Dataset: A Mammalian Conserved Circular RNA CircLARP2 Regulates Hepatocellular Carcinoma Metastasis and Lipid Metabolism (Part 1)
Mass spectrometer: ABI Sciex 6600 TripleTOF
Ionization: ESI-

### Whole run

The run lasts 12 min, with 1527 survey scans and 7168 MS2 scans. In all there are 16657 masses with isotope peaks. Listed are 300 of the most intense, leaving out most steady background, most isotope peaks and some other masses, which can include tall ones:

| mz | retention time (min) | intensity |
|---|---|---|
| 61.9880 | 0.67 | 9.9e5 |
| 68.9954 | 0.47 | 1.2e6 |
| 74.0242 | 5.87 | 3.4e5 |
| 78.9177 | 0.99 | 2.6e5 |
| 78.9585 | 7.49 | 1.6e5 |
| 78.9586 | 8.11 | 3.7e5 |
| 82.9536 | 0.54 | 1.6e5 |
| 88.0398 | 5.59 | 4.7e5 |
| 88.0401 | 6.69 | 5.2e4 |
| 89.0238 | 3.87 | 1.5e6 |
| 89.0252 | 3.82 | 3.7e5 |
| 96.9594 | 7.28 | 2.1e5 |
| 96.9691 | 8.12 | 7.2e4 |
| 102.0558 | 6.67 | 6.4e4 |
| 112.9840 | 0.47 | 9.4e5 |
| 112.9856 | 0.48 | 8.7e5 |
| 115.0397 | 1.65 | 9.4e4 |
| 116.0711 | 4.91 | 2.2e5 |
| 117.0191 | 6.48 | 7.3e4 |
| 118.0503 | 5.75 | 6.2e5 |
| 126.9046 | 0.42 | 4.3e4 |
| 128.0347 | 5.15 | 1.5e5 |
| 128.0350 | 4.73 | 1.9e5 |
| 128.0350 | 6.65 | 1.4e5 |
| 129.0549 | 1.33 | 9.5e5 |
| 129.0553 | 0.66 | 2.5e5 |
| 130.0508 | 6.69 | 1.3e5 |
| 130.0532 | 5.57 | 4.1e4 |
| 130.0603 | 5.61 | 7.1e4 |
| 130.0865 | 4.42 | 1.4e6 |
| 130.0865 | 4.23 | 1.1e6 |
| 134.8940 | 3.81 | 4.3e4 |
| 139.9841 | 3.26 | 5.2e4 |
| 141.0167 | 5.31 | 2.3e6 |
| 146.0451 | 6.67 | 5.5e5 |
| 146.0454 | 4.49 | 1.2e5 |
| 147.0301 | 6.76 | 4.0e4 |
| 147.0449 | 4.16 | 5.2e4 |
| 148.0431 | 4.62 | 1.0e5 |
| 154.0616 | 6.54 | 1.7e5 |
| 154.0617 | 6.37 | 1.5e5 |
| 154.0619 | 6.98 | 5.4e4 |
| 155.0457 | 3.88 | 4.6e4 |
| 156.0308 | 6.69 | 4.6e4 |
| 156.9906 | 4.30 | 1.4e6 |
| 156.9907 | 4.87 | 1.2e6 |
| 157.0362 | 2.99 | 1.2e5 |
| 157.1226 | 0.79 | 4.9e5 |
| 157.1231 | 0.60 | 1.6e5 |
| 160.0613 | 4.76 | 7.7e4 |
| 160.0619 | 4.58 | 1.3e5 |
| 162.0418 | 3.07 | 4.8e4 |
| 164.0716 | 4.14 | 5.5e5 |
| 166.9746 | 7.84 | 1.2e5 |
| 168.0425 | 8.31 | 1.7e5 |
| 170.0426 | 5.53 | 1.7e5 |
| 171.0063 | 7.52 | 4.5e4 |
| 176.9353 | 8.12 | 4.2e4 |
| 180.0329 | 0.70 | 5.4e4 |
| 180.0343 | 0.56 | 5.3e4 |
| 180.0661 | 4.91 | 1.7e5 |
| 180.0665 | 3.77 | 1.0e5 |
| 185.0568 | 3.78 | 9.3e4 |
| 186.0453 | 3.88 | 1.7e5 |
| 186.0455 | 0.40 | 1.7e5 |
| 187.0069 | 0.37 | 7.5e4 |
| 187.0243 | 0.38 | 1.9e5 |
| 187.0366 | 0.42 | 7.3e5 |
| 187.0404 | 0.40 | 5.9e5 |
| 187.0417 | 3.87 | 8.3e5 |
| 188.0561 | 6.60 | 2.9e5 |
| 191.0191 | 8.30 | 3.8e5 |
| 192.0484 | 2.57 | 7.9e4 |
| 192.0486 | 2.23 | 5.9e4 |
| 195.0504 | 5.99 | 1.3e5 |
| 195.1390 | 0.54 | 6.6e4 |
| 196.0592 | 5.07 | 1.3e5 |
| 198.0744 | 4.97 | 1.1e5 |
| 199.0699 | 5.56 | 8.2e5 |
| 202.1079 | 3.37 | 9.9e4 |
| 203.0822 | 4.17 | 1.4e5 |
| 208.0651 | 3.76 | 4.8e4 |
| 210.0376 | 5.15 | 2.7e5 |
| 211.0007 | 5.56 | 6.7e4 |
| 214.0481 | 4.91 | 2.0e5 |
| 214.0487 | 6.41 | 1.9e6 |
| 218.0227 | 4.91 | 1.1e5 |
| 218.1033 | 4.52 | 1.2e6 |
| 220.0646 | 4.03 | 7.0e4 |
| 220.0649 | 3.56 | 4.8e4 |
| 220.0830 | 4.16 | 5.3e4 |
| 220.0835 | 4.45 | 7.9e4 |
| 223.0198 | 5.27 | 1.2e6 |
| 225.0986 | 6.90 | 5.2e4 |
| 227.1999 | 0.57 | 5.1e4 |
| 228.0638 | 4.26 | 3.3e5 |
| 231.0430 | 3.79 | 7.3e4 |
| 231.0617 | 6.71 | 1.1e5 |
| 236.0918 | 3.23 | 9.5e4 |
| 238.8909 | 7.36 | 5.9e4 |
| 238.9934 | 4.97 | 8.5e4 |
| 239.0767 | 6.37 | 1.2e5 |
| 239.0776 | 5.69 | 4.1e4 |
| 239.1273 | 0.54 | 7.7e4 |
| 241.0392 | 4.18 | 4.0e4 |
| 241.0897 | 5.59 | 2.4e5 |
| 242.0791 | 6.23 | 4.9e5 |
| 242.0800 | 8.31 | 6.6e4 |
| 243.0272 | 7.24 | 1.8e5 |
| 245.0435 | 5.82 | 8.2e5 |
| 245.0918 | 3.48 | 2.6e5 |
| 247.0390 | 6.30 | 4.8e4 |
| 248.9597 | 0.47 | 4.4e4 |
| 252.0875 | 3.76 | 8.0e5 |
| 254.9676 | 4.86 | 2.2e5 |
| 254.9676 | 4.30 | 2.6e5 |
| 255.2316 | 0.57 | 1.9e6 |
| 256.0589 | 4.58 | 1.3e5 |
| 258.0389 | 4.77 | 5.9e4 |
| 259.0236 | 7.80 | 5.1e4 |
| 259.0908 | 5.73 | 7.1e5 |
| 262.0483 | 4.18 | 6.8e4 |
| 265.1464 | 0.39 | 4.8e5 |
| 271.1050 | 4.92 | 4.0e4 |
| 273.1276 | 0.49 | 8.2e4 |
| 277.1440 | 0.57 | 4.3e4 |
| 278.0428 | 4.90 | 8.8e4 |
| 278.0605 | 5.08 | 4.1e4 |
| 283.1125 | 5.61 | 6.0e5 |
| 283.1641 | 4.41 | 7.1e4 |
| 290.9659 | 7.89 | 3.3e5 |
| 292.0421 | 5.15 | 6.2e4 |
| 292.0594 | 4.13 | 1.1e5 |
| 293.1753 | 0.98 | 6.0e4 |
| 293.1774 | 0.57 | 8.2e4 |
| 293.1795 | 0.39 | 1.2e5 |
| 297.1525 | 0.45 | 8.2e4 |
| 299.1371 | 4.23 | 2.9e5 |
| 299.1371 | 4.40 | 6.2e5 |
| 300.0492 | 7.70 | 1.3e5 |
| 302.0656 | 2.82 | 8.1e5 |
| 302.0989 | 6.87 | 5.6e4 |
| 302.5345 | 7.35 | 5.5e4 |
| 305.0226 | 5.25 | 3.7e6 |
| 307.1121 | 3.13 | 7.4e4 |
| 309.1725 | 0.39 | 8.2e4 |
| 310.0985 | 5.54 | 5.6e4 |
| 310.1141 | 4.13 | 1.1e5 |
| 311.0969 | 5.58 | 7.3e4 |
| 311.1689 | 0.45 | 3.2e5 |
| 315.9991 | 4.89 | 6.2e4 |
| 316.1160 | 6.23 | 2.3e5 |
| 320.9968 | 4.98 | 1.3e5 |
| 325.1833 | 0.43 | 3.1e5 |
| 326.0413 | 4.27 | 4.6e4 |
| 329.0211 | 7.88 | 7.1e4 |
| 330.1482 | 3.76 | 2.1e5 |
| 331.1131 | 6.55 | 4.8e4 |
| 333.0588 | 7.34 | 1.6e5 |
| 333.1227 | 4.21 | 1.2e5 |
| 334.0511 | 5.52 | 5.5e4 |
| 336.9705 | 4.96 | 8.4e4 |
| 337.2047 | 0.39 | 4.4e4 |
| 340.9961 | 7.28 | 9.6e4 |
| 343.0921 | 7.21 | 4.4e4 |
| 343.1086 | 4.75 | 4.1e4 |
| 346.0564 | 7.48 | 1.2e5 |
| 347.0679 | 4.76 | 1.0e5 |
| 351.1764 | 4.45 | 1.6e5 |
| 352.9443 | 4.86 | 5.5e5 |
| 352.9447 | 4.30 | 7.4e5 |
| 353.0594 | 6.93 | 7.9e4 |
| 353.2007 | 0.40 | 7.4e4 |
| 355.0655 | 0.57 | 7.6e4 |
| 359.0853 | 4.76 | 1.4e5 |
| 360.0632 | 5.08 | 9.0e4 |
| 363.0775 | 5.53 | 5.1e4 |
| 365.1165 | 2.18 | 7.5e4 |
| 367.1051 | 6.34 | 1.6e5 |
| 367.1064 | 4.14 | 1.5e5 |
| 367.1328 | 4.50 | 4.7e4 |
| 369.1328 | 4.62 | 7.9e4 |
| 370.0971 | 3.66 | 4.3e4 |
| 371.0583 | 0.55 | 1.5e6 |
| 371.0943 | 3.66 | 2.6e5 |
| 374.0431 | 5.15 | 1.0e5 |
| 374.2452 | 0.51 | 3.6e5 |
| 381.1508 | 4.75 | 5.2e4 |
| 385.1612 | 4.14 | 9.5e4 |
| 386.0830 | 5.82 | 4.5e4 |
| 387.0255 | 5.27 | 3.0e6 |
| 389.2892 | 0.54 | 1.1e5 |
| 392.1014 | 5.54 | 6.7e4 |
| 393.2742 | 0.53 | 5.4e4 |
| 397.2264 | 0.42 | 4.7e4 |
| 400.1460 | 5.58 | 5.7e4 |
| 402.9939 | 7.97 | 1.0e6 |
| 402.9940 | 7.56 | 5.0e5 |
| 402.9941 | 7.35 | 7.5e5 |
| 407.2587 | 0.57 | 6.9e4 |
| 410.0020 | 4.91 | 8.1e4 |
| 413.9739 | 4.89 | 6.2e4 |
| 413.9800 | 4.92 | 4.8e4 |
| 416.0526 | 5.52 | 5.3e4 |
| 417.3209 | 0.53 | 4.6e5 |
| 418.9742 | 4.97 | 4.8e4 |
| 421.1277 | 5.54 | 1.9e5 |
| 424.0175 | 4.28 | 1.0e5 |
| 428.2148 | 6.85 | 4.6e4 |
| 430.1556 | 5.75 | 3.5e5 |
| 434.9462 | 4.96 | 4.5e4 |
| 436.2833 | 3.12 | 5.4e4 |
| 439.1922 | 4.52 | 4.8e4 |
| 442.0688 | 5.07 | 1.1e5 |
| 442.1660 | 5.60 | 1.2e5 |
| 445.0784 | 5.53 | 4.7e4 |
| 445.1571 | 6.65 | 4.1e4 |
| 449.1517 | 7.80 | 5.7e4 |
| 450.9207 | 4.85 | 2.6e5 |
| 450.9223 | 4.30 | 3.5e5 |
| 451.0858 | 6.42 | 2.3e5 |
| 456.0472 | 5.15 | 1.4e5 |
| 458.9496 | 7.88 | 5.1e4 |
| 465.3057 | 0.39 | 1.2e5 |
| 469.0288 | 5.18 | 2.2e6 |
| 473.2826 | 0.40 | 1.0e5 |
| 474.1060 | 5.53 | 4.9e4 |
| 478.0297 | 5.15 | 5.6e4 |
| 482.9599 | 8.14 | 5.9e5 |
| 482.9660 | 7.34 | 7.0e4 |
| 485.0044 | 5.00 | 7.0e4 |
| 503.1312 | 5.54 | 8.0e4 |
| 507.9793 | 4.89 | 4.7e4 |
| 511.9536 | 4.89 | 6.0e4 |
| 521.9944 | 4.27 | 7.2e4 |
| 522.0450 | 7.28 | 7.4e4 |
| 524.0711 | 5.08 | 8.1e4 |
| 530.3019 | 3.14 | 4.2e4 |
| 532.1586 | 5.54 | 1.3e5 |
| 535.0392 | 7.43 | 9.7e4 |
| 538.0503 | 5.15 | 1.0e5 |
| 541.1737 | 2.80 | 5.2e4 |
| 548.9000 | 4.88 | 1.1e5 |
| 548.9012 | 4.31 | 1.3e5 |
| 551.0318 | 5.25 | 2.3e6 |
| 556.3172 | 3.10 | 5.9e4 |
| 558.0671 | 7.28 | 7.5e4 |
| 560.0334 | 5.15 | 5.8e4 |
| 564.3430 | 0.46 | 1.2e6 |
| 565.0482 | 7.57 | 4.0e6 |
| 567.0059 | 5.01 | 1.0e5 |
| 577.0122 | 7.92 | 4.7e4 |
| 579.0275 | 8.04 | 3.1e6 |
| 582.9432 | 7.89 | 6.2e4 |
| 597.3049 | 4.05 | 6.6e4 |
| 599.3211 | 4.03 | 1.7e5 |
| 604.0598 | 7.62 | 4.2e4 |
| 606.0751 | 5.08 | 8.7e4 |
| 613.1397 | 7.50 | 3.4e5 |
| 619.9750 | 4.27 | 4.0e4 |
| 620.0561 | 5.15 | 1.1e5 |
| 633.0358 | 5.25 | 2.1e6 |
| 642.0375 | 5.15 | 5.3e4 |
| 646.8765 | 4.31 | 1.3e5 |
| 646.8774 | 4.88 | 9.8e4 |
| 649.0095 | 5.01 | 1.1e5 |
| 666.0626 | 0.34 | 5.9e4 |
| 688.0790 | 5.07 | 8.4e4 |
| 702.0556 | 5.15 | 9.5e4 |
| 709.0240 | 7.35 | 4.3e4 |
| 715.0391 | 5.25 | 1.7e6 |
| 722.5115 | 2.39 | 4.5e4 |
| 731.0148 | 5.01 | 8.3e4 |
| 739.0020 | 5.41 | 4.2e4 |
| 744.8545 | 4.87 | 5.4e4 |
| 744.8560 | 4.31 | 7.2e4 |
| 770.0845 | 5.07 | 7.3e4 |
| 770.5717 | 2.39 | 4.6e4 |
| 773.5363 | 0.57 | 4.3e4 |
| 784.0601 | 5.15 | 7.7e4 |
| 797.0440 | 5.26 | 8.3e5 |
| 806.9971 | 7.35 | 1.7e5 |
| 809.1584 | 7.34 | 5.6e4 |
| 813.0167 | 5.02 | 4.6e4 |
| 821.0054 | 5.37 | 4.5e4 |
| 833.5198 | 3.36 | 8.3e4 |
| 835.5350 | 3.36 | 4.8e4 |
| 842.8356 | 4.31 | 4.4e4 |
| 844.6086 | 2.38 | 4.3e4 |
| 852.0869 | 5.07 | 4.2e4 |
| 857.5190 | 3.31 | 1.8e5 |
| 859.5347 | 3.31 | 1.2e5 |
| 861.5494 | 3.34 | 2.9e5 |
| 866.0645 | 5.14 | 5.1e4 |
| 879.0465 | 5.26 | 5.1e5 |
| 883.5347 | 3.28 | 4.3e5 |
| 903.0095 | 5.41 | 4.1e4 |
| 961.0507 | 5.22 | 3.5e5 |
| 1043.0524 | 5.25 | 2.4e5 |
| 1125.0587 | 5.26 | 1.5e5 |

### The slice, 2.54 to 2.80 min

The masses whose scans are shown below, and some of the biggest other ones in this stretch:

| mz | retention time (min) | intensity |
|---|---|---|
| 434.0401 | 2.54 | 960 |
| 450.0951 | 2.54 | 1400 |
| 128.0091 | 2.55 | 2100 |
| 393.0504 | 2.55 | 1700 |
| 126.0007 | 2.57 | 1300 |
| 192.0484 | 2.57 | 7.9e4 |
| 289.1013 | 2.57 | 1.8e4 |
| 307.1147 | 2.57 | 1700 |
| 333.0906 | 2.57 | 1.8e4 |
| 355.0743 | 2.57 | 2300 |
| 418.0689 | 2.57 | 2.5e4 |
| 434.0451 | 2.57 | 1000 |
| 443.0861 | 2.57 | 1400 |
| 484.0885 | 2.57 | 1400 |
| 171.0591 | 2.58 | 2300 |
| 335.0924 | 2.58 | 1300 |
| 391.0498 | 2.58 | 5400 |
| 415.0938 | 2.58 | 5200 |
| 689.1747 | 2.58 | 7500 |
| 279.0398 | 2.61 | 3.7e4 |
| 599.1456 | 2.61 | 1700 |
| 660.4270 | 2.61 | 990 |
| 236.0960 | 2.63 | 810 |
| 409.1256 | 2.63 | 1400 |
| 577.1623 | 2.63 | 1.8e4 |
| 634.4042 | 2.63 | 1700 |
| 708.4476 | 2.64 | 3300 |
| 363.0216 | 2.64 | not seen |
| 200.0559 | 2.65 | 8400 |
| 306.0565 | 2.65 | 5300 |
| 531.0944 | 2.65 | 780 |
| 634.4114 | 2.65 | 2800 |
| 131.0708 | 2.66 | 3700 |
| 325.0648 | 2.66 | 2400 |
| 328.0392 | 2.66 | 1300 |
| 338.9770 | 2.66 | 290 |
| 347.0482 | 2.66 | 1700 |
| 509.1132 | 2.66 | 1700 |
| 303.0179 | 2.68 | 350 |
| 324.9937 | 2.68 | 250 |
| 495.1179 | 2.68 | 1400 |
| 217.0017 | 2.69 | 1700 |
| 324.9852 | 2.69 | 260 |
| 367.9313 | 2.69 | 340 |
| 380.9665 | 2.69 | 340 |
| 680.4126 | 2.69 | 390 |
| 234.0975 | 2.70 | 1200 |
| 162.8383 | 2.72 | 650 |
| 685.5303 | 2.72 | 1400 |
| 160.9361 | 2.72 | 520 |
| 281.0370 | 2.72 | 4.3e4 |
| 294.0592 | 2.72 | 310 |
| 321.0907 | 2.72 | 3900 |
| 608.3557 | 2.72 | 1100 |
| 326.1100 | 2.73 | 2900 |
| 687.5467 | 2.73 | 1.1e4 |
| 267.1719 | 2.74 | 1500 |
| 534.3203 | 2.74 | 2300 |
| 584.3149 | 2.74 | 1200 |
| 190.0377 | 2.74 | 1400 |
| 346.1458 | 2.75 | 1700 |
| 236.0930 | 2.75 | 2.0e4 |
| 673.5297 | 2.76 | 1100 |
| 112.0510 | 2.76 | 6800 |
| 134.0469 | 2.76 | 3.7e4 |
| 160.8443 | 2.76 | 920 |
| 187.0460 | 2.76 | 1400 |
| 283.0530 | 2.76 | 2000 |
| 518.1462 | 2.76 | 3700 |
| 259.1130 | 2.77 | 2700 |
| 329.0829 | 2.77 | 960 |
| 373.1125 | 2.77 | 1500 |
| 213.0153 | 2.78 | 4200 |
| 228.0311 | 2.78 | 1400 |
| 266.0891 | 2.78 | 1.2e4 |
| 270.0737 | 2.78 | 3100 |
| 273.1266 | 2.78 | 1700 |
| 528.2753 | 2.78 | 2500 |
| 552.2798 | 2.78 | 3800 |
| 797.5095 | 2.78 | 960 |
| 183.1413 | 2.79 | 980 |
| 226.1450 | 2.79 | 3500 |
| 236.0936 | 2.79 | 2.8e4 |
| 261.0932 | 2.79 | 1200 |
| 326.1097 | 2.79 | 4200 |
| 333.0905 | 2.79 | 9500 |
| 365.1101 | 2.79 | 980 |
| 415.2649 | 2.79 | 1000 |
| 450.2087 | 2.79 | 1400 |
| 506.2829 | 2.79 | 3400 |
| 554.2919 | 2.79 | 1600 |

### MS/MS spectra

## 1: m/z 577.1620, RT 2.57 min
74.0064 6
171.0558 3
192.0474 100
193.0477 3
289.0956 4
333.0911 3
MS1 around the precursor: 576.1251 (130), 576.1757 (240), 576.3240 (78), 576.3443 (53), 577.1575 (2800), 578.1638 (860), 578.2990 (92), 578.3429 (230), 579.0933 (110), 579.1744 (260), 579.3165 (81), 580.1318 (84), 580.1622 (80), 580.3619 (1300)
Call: Candidate ion formulas, none certain: C34H26FN2O4S- 0.33.

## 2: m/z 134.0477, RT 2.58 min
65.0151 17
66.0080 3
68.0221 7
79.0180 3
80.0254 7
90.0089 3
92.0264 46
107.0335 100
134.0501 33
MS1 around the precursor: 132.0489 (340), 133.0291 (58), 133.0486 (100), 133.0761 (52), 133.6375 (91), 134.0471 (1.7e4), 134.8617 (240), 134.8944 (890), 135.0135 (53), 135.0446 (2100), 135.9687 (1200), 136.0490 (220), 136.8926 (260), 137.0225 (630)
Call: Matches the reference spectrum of Adenine. Formula C5H5N5, ion [M-H]-, structure Nc1ncnc2[nH]cnc12. Belongs to Imidazopyrimidines.
Peak assignments: 92.0264 = C4H2N3- loss of CH2N2; 80.0254 = C3H2N3- loss of C2H2N2; 65.0151 = C3HN2- loss of C2H3N3

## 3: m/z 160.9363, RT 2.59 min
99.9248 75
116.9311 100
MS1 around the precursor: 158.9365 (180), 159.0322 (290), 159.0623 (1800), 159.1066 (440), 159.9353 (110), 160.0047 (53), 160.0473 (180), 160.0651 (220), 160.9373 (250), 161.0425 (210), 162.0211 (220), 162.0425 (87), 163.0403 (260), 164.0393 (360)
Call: Likely inorganic or metal-containing ion. Estimated probability 0.80. The spectrum may be mixed.

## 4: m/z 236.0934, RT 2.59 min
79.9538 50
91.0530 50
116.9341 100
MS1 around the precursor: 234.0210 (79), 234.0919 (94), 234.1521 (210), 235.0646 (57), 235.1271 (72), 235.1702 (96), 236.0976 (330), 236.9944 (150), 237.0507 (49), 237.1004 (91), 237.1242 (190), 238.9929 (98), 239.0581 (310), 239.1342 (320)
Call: Composition C12H14NO4-; not identified further. A better scan would help confirm this. Much of the strong signal is not assigned to this ion.

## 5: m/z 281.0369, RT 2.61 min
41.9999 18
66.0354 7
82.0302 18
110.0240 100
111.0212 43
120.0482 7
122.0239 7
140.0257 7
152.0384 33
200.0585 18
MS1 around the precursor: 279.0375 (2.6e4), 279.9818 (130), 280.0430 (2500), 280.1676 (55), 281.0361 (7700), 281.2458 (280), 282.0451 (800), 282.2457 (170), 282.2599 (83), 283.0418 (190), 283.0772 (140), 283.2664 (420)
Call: Fragments with one fitting formula: 82.0302 C4H4NO-, 66.0354 C4H4N-. Candidate ion formulas, none certain: C8H14N2O5PS- 0.29.

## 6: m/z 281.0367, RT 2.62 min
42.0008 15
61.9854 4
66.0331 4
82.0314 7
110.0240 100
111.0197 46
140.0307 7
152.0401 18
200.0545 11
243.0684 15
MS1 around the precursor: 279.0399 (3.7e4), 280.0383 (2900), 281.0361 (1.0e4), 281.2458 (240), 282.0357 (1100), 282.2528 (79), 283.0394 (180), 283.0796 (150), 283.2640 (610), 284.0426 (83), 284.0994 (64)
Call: Candidate ion formulas, none certain: C8H14N2O5PS- 0.11.

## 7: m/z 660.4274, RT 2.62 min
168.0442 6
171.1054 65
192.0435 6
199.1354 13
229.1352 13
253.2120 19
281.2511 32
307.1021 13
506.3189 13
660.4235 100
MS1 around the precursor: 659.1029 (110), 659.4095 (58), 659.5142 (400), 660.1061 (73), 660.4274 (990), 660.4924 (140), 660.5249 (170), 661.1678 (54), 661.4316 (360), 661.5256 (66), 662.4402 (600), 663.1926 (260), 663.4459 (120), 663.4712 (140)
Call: Best ion formula, uncertain: C34H63NO9P-. Estimated probability 0.51.
Peak assignments: 660.4235 = C34H63NO9P- (precursor); 199.1354 = C11H19O3-

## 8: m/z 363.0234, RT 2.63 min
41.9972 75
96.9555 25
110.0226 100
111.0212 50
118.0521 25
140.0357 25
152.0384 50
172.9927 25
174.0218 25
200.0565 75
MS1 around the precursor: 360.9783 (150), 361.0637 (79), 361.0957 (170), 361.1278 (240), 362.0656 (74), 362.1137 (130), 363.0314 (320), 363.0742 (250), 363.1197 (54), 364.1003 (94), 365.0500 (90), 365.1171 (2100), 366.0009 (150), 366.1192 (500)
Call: Candidate ion formulas, none certain: C14H11N4O4S2- 0.30.

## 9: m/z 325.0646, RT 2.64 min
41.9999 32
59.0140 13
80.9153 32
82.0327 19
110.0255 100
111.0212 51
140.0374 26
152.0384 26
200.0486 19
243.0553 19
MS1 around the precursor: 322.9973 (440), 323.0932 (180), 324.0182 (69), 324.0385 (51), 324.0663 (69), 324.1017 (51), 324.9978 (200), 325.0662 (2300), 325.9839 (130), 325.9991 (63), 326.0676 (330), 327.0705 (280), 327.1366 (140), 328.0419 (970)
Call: Fragments with one fitting formula: 110.0255 C5H4NO2-, 59.0140 C2H3O2-. Candidate ion formulas, none certain: C17H13N2O3S- 0.19.

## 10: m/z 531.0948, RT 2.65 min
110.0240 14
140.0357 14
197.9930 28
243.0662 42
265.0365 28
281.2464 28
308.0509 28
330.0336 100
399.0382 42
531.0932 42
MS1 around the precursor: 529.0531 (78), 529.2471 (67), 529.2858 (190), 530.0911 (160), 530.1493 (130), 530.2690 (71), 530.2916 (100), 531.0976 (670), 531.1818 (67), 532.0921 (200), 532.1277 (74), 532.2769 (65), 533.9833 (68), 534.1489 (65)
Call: Candidate ion formulas, none certain: C20H23N2O13S- 0.10.

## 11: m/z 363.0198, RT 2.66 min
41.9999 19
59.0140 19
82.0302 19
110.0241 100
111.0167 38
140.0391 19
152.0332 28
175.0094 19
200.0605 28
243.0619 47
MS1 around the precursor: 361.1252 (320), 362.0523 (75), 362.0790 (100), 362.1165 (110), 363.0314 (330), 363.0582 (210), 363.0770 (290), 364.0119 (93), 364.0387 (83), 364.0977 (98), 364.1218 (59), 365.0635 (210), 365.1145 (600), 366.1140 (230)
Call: Fragments with one fitting formula: 82.0302 C4H4NO-, 59.0140 C2H3O2-.

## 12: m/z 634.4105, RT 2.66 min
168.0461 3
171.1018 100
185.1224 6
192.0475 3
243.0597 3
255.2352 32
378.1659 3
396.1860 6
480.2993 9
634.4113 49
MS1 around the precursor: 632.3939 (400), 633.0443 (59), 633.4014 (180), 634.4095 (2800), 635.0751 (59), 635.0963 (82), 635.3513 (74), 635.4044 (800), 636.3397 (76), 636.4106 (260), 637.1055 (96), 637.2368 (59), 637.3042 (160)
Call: Likely formula C32H62NO9P ([M-H]-, ion C32H61NO9P-). Estimated probability 0.97. Class: Glycerophospholipids.
Peak assignments: 634.4113 = C32H61NO9P- (precursor); 171.1018 = C9H15O3-
Candidates for C32H62NO9P [M-H]-, with the chance of each: CCCCCCCCCCCCCCCC(=O)OCC(COP(=O)(O)OCCN(C)C)OC(=O)CCCCCCCC=O 15%; none of these 85%

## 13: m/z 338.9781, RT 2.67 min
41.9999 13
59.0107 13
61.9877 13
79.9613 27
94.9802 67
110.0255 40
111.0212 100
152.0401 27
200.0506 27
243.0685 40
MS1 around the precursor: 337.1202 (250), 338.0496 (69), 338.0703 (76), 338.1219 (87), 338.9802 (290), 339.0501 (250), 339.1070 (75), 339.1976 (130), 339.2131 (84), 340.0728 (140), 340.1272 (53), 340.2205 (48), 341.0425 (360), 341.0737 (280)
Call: Fragments with one fitting formula: 110.0255 C5H4NO2-. The spectrum may be mixed.

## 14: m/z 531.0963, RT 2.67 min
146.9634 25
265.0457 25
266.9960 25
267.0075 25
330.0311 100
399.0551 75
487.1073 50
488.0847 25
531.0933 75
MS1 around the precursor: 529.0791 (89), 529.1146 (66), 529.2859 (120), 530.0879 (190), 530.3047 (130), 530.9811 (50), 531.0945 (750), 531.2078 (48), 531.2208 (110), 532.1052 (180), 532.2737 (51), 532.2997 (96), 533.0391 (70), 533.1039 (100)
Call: Losses from the precursor: CO2 to 487.1073, C5H8O4 to 399.0551.

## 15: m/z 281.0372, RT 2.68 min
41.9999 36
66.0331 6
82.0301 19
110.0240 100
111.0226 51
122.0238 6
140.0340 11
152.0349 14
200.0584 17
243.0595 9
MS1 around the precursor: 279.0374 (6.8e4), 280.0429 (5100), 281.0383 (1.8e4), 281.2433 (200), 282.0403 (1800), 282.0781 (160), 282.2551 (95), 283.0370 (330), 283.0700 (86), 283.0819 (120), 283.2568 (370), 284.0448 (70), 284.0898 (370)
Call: Fragments with one fitting formula: 82.0301 C4H4NO-. Candidate ion formulas, none certain: C8H14N2O5PS- 0.22.

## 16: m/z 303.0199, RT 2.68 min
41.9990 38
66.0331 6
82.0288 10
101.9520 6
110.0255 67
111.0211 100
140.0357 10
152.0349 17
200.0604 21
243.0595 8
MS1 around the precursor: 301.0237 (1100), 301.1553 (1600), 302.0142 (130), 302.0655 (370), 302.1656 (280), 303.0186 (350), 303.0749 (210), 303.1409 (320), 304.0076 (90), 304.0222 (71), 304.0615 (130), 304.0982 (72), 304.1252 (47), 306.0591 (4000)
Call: Fragments with one fitting formula: 110.0255 C5H4NO2-. The spectrum may be mixed.

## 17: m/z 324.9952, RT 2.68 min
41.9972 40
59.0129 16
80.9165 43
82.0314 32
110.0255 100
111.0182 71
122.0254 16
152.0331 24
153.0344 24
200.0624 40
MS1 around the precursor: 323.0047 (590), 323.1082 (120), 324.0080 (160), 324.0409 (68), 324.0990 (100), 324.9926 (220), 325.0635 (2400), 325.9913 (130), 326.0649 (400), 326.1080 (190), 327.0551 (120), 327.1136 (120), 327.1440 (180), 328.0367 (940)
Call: Fragments with one fitting formula: 110.0255 C5H4NO2-, 59.0129 C2H3O2-. The spectrum may be mixed.

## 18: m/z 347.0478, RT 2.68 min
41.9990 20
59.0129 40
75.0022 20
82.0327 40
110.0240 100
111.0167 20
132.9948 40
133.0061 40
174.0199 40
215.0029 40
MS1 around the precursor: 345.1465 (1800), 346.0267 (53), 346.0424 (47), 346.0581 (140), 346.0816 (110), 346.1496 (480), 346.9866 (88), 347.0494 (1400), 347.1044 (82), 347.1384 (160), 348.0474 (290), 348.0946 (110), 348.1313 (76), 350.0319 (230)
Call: Losses from the precursor: C5H8O4 to 215.0029. Fragments with one fitting formula: 59.0129 C2H3O2-.

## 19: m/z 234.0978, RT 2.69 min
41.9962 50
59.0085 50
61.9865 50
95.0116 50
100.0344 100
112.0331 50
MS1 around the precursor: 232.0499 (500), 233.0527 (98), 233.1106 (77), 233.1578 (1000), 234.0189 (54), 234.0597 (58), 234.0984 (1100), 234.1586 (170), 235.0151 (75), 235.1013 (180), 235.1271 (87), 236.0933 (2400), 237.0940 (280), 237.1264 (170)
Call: Best ion formula, uncertain: C9H16NO6-. A better scan would help confirm this. Much of the strong signal is not assigned to this ion.

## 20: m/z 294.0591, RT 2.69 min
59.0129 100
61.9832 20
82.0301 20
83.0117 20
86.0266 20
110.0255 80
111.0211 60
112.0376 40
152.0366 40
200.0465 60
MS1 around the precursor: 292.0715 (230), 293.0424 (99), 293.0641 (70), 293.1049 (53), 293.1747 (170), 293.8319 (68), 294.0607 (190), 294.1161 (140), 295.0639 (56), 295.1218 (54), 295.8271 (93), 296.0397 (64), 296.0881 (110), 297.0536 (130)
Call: Fragments with one fitting formula: 110.0255 C5H4NO2-, 82.0301 C4H4NO-, 59.0129 C2H3O2-. The spectrum may be mixed.

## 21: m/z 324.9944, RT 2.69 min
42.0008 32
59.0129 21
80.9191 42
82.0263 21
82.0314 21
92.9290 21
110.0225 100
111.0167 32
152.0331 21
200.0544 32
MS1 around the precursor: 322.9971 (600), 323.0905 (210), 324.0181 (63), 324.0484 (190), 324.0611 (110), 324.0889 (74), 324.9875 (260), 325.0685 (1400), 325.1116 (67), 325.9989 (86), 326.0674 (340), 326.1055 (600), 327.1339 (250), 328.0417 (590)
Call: Fragments with one fitting formula: 59.0129 C2H3O2-.

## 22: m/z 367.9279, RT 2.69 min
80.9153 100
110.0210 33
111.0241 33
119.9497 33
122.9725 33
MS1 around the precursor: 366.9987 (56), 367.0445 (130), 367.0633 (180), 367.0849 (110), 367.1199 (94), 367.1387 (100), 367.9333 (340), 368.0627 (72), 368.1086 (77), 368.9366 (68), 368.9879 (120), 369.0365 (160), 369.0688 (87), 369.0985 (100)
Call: Likely inorganic or metal-containing ion. Estimated probability 0.65.

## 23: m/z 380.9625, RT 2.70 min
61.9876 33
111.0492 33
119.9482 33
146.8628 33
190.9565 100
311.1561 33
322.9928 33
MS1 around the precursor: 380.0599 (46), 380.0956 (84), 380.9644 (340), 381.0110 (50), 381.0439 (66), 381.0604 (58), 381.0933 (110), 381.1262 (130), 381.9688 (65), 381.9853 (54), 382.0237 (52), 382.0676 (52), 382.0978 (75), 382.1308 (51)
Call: Likely inorganic or metal-containing ion. Estimated probability 0.65. The spectrum may be mixed.

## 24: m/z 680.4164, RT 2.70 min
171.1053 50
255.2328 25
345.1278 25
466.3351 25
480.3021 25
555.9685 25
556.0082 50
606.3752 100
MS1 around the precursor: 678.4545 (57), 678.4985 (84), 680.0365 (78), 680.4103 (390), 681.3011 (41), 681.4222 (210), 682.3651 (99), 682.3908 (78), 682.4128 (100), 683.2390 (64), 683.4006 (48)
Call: Elutes with scan 12, and the two masses fit one molecule, C32H62NO9P, as [M-H]- there and [M+HCOO]- here. A weak lead: PE 27:1;O, C32H62NO9P, [M+HCOO]-. This ion alone may not settle the call. Estimated probability 0.64.
Peak assignments: 606.3752 = C30H57NO9P- loss of C3H6O2; 255.2328 = C16H31O2-

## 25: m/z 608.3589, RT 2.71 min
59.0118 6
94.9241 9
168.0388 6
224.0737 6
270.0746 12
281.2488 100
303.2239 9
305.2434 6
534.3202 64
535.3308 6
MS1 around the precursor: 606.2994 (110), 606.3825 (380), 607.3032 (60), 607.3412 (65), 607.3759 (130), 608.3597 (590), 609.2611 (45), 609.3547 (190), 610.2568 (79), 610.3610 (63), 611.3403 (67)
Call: Best ion formula, uncertain: C29H55NO10P-. A better scan would help confirm this. Estimated probability 0.75.
Peak assignments: 534.3202 = C26H49NO8P- loss of C3H6O2; 281.2488 = C18H33O2-

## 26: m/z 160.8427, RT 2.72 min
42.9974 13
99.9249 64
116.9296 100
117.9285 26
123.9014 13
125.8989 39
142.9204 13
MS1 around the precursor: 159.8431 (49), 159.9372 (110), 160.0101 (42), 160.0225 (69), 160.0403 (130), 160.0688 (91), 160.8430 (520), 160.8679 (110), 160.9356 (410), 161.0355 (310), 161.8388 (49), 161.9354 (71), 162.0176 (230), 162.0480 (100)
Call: Likely inorganic or metal-containing ion. A better scan would help confirm this. Estimated probability 0.78. The spectrum may be mixed.

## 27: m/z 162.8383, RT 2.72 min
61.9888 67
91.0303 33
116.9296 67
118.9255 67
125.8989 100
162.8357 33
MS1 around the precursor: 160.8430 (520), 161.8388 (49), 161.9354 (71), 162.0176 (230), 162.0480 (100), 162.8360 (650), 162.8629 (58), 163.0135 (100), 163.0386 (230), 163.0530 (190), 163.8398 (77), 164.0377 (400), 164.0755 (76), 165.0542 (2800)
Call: Likely inorganic or metal-containing ion. Estimated probability 0.65. The spectrum may be mixed.

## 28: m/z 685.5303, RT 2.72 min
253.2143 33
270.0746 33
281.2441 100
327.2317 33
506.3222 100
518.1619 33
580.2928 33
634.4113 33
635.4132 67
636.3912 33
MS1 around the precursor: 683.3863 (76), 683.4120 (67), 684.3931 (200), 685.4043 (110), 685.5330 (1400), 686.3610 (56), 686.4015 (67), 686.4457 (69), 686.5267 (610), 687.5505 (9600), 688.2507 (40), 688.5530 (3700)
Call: Best ion formula, uncertain: C38H74N2O6P-. A better scan would help confirm this.

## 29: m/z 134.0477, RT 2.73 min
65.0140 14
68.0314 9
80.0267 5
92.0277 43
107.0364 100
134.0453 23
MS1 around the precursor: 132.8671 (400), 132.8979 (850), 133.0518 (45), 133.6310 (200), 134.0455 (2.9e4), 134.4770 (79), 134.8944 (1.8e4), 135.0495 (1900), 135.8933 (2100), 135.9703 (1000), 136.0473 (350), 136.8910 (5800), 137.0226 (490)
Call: Composition C5H4N5-; not identified further. May be an in-source fragment. Estimated probability 1.00.
Peak assignments: 107.0364 = C4H3N4- loss of HCN; 80.0267 = C3H2N3- loss of C2H2N2; 65.0140 = C3HN2- loss of C2H3N3

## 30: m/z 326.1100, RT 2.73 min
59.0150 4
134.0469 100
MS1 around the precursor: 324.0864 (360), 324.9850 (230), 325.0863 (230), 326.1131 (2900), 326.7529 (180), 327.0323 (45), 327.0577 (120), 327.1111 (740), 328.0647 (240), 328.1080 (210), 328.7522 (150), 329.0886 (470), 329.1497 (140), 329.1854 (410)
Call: Likely Adenosine, Nc1ncnc2c1ncn2C1OC(CO)C(O)C1O (C10H13N5O4, [M+CH3COO]-). Estimated probability 0.72. Class: Purine nucleosides.
Candidates for C10H13N5O4 [M+CH3COO]-, with the chance of each: Adenosine, Nc1ncnc2c1ncn2C1OC(CO)C(O)C1O 72%; none of these 28%

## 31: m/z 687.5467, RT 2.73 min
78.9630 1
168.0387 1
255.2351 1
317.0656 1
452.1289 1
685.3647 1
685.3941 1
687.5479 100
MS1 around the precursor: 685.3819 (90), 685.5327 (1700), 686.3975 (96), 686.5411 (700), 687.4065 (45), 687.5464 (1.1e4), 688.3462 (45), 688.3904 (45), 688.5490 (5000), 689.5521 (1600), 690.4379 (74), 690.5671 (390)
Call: Likely formula C38H77N2O6P ([M-H]-, ion C38H76N2O6P-).

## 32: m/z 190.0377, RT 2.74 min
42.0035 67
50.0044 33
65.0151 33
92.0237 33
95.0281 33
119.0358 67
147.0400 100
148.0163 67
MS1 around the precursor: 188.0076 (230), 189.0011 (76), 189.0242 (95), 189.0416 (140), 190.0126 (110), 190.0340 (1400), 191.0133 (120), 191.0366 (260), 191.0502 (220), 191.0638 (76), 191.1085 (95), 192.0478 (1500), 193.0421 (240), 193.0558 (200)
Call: Likely formula C7H5N5O2 ([M-H]-, ion C7H4N5O2-). Much of the strong signal is not assigned to this ion.

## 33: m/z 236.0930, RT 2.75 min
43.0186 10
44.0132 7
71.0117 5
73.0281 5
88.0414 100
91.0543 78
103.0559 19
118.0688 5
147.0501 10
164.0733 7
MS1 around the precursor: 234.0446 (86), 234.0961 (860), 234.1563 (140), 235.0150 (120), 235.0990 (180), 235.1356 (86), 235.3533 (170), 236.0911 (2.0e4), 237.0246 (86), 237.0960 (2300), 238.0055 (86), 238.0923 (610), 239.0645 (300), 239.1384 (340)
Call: [M-H]-, C12H15NO4, CC(O)C(=O)NC(Cc1ccccc1)C(=O)O, N-lactoyl-phenylalanine [level 2]. Class: Carboxylic acids and derivatives.
Peak assignments: 103.0559 = C8H7-; 91.0543 = C7H7- (piece *Cc1ccccc1); 88.0414 = C3H6NO2-; 73.0281 = C3H5O2-; 44.0132 = CH2NO-; 43.0186 = C2H3O-

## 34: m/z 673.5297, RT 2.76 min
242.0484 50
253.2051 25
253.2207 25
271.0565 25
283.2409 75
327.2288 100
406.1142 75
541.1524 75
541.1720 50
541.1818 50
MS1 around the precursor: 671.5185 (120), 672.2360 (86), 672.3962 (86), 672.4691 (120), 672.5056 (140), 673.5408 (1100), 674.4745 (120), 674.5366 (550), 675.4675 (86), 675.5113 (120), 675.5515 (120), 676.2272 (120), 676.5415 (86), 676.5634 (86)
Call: Best ion formula, uncertain: C37H74N2O6P-.

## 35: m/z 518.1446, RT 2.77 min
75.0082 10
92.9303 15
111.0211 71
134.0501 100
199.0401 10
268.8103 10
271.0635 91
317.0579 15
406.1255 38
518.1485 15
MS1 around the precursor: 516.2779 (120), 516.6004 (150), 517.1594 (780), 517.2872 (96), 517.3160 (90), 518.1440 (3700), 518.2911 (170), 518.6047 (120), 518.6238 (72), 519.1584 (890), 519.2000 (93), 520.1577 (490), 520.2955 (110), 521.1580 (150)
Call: Fragments with one fitting formula: 75.0082 C2H3O3-. Candidate ion formulas, none certain: C21H29NO12P- 0.19.

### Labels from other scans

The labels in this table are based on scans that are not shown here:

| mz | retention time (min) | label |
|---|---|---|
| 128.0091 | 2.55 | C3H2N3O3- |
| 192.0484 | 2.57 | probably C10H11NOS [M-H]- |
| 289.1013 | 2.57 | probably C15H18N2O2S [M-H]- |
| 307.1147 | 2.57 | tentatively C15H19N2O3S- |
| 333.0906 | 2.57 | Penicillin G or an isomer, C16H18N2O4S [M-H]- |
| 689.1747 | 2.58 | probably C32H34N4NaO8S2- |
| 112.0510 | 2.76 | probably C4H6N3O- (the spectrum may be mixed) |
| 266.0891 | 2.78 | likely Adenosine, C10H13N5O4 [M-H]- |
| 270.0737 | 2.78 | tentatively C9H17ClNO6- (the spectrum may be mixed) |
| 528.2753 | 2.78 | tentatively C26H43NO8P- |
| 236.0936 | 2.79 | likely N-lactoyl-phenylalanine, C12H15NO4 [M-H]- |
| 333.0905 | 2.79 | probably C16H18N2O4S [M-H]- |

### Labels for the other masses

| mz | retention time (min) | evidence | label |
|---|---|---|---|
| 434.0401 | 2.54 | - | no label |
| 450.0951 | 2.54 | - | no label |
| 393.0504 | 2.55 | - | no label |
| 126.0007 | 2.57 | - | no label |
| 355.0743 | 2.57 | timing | probably [M+Na-2H]- of the molecule that gives 333.0906 (Penicillin G or an isomer) |
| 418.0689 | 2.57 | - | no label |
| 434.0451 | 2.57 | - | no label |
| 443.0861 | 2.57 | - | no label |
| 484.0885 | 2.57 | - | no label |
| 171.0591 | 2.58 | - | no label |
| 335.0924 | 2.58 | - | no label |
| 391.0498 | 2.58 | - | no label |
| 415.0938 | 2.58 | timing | probably [M-H+CH3COONa]- of the molecule that gives 333.0906 (Penicillin G or an isomer) |
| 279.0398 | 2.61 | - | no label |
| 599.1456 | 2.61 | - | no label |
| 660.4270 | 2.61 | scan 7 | tentatively C34H63NO9P- |
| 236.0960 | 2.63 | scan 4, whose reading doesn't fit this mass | no label |
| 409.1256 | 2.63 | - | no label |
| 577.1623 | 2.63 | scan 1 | no label |
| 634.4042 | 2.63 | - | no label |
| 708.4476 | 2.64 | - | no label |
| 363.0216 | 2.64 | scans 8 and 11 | no label |
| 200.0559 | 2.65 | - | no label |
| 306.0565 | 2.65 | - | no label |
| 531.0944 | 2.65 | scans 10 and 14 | no label |
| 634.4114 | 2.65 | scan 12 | probably C32H62NO9P [M-H]- |
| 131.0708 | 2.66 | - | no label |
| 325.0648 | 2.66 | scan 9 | no label |
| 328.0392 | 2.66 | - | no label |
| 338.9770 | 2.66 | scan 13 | no label |
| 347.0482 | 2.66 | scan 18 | no label |
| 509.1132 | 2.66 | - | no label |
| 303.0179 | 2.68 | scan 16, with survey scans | probably an isotope peak of 301.0176 |
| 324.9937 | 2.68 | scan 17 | no label |
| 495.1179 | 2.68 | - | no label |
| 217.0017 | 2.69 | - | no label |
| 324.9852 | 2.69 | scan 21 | no label |
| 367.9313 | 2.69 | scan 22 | probably an inorganic or metal-containing ion |
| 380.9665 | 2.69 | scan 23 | probably an inorganic or metal-containing ion |
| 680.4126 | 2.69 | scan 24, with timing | probably [M+HCOO]- of the molecule that gives 634.4114 (C32H62NO9P) |
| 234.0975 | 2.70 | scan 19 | tentatively C9H16NO6- (the spectrum may be mixed) |
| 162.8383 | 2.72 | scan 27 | probably an inorganic or metal-containing ion |
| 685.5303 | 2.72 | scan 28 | tentatively C38H74N2O6P- |
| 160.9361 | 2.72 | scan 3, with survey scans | probably an isotope peak of 158.9398 |
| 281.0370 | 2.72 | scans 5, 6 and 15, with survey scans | probably an isotope peak of 279.0379 |
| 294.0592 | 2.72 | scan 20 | no label |
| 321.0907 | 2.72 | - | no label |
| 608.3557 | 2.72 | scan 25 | tentatively C29H55NO10P- |
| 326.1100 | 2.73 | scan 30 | likely Adenosine, C10H13N5O4 [M+CH3COO]- |
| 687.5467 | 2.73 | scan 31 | probably C38H77N2O6P [M-H]- |
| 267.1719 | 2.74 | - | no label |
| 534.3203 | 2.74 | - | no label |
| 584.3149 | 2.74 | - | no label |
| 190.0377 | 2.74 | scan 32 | probably C7H5N5O2 [M-H]- (the spectrum may be mixed) |
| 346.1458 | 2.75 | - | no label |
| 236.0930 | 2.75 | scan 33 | putatively N-lactoyl-phenylalanine, C12H15NO4 [M-H]- |
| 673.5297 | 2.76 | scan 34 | tentatively C37H74N2O6P- |
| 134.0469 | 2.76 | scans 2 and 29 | putatively Adenine, C5H5N5 [M-H]- |
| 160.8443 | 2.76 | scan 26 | probably an inorganic or metal-containing ion |
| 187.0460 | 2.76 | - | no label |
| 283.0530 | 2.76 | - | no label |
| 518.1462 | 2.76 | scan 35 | no label |
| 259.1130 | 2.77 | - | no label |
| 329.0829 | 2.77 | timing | probably [M+NO3]- of the molecule that gives 266.0891 (likely Adenosine) |
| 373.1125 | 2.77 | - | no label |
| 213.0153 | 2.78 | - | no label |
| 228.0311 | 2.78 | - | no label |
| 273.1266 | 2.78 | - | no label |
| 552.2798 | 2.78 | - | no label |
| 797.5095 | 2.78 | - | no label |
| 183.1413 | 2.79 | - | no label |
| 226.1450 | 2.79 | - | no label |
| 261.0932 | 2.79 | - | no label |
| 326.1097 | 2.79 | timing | probably [M+CH3COO]- of the molecule that gives 266.0891 (likely Adenosine) |
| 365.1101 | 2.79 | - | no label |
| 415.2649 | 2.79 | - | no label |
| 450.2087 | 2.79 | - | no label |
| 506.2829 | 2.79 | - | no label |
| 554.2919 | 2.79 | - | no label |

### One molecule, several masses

- At 2.57 min, 3 masses probably come from one molecule, Penicillin G or an isomer (C16H18N2O4S): 333.0906 [M-H]-, 355.0743 [M+Na-2H]- and 415.0938 [M-H+CH3COONa]-.
- At 2.65 min, 2 masses probably come from one molecule, C32H62NO9P: 634.4114 [M-H]- and 680.4126 [M+HCOO]-.
- At 2.78 min, 3 masses probably come from one molecule, likely Adenosine (C10H13N5O4): 266.0891 [M-H]-, 326.1097 [M+CH3COO]- and 329.0829 [M+NO3]-.